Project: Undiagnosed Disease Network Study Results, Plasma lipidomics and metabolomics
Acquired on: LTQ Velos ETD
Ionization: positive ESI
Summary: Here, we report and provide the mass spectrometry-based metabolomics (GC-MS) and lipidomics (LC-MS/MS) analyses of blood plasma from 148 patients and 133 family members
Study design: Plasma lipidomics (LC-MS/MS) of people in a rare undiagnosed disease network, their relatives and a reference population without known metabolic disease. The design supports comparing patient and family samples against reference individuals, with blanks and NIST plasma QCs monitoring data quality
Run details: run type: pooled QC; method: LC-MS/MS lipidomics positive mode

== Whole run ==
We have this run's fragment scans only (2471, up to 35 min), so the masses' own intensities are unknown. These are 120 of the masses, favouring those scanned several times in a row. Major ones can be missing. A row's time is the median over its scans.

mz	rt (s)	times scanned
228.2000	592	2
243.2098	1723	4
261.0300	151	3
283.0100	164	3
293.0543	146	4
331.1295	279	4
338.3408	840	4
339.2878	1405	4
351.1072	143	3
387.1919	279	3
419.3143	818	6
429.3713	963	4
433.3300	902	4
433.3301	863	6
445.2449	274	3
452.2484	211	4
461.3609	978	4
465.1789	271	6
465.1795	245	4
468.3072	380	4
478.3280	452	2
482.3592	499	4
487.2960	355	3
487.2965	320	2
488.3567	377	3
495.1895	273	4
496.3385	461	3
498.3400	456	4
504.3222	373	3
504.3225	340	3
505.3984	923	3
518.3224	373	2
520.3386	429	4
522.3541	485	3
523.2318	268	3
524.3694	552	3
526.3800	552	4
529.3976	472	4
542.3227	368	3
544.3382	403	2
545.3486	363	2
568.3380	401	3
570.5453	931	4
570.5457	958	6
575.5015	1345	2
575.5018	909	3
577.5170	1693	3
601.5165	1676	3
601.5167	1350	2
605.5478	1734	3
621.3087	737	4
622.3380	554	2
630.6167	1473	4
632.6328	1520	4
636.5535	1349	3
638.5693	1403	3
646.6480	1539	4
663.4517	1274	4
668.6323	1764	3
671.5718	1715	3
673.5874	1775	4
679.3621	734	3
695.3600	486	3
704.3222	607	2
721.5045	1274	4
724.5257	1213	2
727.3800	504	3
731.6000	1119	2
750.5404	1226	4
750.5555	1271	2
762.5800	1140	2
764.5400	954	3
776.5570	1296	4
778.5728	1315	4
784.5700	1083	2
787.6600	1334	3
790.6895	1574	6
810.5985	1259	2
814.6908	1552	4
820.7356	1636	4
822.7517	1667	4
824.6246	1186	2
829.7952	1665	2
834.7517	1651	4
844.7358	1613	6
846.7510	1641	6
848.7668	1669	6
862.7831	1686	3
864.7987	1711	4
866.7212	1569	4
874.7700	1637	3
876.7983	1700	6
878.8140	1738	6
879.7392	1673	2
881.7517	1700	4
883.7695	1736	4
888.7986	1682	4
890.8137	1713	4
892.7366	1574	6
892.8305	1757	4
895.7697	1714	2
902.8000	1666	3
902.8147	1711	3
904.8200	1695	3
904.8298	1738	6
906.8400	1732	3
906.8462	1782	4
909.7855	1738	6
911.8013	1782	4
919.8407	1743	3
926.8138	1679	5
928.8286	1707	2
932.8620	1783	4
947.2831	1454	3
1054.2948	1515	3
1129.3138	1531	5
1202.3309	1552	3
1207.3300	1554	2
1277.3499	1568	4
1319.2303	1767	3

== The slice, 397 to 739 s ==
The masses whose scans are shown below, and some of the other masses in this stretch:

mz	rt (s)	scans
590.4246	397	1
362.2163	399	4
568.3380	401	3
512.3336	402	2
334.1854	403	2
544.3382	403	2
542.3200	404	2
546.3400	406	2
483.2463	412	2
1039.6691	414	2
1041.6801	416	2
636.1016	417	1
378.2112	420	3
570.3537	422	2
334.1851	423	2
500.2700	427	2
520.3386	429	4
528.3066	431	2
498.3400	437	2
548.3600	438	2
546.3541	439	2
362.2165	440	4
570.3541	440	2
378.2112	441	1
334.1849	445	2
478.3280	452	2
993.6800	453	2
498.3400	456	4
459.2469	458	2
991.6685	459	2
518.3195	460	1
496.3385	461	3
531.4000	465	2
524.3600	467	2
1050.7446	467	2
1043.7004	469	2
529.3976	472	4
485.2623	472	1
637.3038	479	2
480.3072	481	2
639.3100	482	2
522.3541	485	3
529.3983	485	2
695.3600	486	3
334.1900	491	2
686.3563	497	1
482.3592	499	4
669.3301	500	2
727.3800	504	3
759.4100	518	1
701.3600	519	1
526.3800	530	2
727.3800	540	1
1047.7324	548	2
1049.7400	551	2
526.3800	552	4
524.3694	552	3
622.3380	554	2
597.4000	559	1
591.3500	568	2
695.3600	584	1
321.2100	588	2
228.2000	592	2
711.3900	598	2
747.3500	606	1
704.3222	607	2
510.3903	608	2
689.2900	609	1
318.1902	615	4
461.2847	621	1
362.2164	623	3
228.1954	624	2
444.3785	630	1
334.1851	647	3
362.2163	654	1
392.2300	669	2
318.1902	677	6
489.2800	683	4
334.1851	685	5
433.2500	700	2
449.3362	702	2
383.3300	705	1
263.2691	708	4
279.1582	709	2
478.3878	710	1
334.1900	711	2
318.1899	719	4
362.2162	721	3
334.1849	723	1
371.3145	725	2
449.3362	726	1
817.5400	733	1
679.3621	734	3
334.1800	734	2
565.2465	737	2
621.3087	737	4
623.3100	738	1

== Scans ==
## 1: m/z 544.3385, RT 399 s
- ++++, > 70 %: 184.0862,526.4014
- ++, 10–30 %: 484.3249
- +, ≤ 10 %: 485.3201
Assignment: Ion formula C28H51NO7P+; adduct and structure open. A better scan would help confirm this.

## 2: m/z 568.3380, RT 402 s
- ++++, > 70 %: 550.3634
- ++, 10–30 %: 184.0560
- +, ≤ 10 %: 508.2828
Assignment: Ion formula C30H51NO7P+; adduct and structure open. A better scan would help confirm this. Much of the strong signal is not assigned to this ion.

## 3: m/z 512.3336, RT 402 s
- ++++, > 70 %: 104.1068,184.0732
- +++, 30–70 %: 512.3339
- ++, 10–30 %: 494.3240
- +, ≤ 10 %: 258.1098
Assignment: Precursor loses H2O to 494.3240. Tentatively the lipid LPC 16:0;O (C24H50NO8P, [M+H]+). (p = 0.97)

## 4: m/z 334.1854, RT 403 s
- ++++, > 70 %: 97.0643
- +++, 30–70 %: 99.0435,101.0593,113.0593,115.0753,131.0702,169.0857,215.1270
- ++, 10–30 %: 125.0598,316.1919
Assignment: Ion formula probably C15H28NO7+. The call may need more than this one scan. (p = 0.79)

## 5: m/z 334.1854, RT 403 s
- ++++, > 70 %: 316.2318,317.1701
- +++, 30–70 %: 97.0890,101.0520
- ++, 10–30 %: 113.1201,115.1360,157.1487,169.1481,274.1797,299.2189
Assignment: Ion formula probably C15H28NO7+. A better scan would help confirm this.

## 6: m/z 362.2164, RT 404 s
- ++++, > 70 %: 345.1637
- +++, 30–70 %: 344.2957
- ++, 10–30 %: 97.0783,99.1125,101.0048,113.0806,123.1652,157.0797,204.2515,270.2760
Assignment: Ion formula C17H32NO7+; adduct and structure open. A better scan would help confirm this.

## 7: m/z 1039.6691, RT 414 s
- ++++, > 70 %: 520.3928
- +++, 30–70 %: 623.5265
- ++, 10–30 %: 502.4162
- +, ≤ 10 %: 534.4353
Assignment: Ion formula probably C52H101N2O14P2+. A better scan would help confirm this. Much of the strong signal is not assigned to this ion.

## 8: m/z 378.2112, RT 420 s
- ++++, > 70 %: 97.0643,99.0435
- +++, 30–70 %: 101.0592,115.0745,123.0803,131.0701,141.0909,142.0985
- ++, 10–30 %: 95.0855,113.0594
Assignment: Ion formula probably C17H32NO8+. A better scan would help confirm this. (p = 0.74)

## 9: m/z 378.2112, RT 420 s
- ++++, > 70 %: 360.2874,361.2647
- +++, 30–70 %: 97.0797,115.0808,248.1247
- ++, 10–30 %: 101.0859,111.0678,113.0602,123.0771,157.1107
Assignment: Ion formula probably C17H32NO8+. A better scan would help confirm this.

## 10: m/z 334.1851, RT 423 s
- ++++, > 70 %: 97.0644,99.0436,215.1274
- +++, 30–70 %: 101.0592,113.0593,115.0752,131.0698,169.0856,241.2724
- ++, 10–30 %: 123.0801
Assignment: Ion C15H28NO7+, likely [M+NH4]+ of C15H24O7; structure open. A better scan would help confirm this. (p = 0.75)

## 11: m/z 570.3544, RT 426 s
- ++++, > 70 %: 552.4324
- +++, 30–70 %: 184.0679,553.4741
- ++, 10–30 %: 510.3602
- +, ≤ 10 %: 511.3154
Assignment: Ion formula probably C30H53NO7P+. A better scan would help confirm this. Much of the strong signal is not assigned to this ion.

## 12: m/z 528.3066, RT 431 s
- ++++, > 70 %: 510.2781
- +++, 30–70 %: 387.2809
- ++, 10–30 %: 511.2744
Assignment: Ion formula probably C27H47NO7P+.

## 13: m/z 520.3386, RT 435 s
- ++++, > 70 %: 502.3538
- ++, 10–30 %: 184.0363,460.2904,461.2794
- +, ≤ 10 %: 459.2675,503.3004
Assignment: Ion formula C26H51NO7P+; adduct and structure open. A better scan would help confirm this. Much of the strong signal is not assigned to this ion.

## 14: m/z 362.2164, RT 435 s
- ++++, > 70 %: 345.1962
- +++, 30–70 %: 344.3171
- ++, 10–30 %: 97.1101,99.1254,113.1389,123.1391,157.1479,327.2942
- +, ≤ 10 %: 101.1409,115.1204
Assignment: Ion formula C17H32NO7+; adduct and structure open. A better scan would help confirm this.

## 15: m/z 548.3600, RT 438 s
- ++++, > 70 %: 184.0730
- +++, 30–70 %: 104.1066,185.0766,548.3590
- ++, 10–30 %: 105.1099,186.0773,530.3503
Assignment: Precursor loses H2O to 530.3503. Tentatively the lipid LPC 20:3 (C28H52NO7P, [M+H]+). What was isolated is the M+2 isotope of that ion. (p = 0.59)

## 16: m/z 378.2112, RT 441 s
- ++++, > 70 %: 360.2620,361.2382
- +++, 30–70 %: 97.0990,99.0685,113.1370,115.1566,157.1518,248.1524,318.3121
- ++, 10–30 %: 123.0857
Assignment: Formula: undetermined. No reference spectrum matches.

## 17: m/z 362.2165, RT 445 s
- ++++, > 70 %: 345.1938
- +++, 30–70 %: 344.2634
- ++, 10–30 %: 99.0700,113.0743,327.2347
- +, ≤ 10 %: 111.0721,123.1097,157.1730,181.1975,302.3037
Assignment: Ion formula C17H32NO7+; adduct and structure open. A better scan would help confirm this.

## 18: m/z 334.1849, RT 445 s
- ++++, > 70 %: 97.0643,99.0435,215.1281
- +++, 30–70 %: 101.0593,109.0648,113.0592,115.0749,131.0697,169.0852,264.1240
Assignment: Ion C15H28NO7+, likely [M+NH4]+ of C15H24O7; structure open. A better scan would help confirm this. (p = 0.74)

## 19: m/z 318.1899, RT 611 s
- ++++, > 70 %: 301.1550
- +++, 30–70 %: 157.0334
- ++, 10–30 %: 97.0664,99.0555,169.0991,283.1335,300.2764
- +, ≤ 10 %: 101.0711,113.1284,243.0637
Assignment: Ion formula C15H28NO6+; adduct and structure open. A better scan would help confirm this. Much of the strong signal is not assigned to this ion.

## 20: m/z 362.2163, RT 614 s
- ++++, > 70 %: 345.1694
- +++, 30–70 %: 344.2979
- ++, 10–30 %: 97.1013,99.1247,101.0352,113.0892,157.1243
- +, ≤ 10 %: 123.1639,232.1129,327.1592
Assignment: Ion formula C17H32NO7+; adduct and structure open. A better scan would help confirm this.

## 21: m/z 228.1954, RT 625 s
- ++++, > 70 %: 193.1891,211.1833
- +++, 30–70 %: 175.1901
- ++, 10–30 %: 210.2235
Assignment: Ion formula probably C13H26NO2+. A better scan would help confirm this. Much of the strong signal is not assigned to this ion.

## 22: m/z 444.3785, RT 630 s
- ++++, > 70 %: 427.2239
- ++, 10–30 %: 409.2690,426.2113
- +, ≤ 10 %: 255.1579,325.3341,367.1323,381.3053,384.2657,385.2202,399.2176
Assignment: Reads as siloxane background ion. A better scan would help confirm this. (p = 0.93)

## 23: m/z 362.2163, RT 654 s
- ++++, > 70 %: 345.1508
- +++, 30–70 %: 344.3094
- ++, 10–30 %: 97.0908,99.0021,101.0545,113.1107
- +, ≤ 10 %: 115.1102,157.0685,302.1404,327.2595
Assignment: Ion formula C17H32NO7+; adduct and structure open. A better scan would help confirm this.

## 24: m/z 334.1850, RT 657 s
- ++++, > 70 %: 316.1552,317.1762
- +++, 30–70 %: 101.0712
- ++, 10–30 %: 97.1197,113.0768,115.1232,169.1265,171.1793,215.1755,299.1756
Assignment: Low-mass fragments fit 115.1232 C6H15N2+, 101.0712 C4H9N2O+. Formula: undetermined. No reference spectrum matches.

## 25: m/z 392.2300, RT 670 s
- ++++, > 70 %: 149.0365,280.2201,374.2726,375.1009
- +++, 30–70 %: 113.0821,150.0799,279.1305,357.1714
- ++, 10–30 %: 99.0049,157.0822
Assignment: Low-mass fragments fit 113.0821 C4H9N4+. Formula: undetermined. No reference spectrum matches.

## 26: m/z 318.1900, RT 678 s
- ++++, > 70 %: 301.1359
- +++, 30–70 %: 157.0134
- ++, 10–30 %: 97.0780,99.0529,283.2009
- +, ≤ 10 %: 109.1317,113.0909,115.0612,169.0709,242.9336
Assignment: Ion formula C15H28NO6+; adduct and structure open. A better scan would help confirm this. Much of the strong signal is not assigned to this ion.

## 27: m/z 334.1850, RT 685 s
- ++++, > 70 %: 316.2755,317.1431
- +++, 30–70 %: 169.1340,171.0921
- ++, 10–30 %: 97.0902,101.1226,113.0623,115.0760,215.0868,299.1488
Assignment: Precursor loses H2O + NH3 to 299.1488. Formula: undetermined. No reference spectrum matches.

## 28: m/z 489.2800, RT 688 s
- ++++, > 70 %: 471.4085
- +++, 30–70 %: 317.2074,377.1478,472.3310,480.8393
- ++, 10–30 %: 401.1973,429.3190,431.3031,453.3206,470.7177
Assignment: Ion formula probably C26H42NaO7+. A better scan would help confirm this.

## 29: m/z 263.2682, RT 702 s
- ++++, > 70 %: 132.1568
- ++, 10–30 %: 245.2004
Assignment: Ion formula probably C14H35N2O2+. A better scan would help confirm this. Much of the strong signal is not assigned to this ion.

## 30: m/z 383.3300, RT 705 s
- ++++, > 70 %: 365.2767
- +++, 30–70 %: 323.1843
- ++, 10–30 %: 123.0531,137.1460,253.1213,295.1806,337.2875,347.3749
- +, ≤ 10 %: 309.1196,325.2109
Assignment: Precursor loses C2H6O to 337.2875. Ion formula probably C27H43O+. Another ion of the same compound would help confirm this.

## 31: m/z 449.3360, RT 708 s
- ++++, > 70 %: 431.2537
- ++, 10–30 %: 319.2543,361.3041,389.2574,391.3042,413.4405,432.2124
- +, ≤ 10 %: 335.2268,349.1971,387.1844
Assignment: Ion formula probably C26H45N2O4+. A better scan would help confirm this.

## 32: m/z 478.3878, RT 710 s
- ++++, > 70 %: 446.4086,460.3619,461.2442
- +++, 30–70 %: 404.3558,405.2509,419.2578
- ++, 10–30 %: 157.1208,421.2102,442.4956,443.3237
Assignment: Ion formula probably C29H52NO4+. Much of the strong signal is not assigned to this ion.

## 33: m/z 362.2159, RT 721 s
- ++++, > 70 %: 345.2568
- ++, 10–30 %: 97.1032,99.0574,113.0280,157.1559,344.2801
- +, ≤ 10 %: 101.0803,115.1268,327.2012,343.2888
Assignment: Ion formula C17H32NO7+; adduct and structure open. A better scan would help confirm this.

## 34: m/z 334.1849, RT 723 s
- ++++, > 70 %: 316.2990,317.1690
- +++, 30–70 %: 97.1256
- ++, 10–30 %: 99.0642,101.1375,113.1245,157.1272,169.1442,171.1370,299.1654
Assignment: Ion formula C15H28NO7+; adduct and structure open. A better scan would help confirm this.

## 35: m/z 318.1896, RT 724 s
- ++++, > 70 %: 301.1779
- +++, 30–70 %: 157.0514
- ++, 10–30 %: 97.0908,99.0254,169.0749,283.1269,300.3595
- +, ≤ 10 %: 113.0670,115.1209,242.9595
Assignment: Ion formula C15H28NO6+; adduct and structure open. A better scan would help confirm this. Much of the strong signal is not assigned to this ion.

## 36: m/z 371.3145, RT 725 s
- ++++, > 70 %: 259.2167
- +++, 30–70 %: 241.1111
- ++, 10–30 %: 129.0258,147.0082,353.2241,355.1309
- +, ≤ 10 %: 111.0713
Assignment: Ion formula C22H43O4+; adduct and structure open. A better scan would help confirm this. Much of the strong signal is not assigned to this ion.

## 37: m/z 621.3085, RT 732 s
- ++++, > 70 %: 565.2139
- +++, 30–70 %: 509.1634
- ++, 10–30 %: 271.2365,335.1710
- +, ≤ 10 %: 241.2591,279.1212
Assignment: Ion formula C33H51O7P2+; adduct and structure open. A better scan would help confirm this. Much of the strong signal is not assigned to this ion.

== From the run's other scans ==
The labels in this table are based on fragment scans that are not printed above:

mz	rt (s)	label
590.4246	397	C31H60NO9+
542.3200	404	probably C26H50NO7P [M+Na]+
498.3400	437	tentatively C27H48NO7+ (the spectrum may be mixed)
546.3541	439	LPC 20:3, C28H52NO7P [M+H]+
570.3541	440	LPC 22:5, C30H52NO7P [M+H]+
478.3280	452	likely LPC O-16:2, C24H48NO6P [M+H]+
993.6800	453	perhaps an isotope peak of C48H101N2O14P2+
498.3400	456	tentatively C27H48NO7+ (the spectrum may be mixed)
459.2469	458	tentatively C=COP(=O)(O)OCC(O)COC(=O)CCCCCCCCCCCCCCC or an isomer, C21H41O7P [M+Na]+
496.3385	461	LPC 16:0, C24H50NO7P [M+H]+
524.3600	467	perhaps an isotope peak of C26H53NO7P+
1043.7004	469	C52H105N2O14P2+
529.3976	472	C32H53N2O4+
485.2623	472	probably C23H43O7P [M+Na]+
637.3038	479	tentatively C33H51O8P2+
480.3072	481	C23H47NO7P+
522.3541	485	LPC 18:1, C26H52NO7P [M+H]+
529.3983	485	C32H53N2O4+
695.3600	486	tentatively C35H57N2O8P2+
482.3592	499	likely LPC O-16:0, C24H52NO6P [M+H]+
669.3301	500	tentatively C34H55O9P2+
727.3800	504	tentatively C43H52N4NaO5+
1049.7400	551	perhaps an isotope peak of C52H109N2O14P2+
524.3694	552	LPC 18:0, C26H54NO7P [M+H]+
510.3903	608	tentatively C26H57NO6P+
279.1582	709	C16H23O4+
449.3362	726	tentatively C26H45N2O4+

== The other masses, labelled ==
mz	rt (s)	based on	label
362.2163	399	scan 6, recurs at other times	probably C17H32NO7+ (perhaps background, or a peak's tail)
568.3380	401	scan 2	probably C30H51NO7P+ (the spectrum may be mixed)
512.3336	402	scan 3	tentatively LPC 16:0;O, C24H50NO8P [M+H]+
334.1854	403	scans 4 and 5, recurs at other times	tentatively C15H28NO7+ (perhaps background, or a peak's tail)
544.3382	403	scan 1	probably C28H51NO7P+
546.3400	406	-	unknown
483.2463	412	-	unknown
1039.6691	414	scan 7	tentatively C52H101N2O14P2+ (the spectrum may be mixed)
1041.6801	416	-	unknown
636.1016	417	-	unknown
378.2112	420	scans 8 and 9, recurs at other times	tentatively C17H32NO8+ (perhaps background, or a peak's tail)
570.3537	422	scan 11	tentatively C30H53NO7P+ (the spectrum may be mixed)
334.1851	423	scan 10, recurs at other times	probably C15H24O7 [M+NH4]+ (perhaps background, or a peak's tail)
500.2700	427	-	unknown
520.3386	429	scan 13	probably C26H51NO7P+ (the spectrum may be mixed)
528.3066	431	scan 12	tentatively C27H47NO7P+
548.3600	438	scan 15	perhaps an isotope peak of C28H53NO7P+
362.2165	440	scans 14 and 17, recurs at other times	probably C17H32NO7+ (perhaps background, or a peak's tail)
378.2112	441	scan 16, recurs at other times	unknown (perhaps background, or a peak's tail)
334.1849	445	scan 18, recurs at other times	probably C15H24O7 [M+NH4]+ (perhaps background, or a peak's tail)
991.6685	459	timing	probably [2M+H]+ of the molecule that gives 496.3385 (LPC 16:0)
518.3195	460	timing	probably [M+Na]+ of the molecule that gives 496.3385 (LPC 16:0)
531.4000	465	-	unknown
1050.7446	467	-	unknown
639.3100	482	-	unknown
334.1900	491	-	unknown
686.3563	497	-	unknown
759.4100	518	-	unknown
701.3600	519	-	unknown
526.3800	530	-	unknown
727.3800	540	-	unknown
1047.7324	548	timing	probably [2M+H]+ of the molecule that gives 524.3694 (LPC 18:0)
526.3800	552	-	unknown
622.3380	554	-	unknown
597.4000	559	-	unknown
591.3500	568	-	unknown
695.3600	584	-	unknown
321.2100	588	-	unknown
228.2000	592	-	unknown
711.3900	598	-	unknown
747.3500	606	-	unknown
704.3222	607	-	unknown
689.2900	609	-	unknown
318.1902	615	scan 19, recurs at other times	probably C15H28NO6+ (the spectrum may be mixed) (perhaps background, or a peak's tail)
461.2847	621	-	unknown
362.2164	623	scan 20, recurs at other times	probably C17H32NO7+ (perhaps background, or a peak's tail)
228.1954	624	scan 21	tentatively C13H26NO2+ (the spectrum may be mixed)
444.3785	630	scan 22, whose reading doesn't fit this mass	unknown
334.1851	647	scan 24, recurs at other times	unknown (perhaps background, or a peak's tail)
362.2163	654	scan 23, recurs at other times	probably C17H32NO7+ (perhaps background, or a peak's tail)
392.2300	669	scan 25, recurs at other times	unknown (perhaps background, or a peak's tail)
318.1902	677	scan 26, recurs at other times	probably C15H28NO6+ (the spectrum may be mixed) (perhaps background, or a peak's tail)
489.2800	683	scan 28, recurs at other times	tentatively C26H42NaO7+ (perhaps background, or a peak's tail)
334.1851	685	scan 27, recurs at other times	unknown (perhaps background, or a peak's tail)
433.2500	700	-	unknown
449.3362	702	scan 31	tentatively C26H45N2O4+
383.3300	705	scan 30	tentatively C27H43O+
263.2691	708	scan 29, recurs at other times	tentatively C14H35N2O2+ (the spectrum may be mixed) (perhaps background, or a peak's tail)
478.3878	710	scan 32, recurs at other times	tentatively C29H52NO4+ (the spectrum may be mixed) (perhaps background, or a peak's tail)
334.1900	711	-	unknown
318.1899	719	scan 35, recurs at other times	probably C15H28NO6+ (the spectrum may be mixed) (perhaps background, or a peak's tail)
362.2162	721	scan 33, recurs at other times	probably C17H32NO7+ (perhaps background, or a peak's tail)
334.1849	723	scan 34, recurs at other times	probably C15H28NO7+ (perhaps background, or a peak's tail)
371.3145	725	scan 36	probably C22H43O4+ (the spectrum may be mixed)
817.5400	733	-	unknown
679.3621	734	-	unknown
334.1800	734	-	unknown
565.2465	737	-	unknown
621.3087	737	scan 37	probably C33H51O7P2+ (the spectrum may be mixed)
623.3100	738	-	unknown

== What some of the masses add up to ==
- At 461 s, 3 masses probably come from one molecule, LPC 16:0 (C24H50NO7P): 496.3385 [M+H]+, 518.3195 [M+Na]+ and 991.6685 [2M+H]+.
- At 552 s, 2 masses probably come from one molecule, LPC 18:0 (C26H54NO7P): 524.3694 [M+H]+ and 1047.7324 [2M+H]+.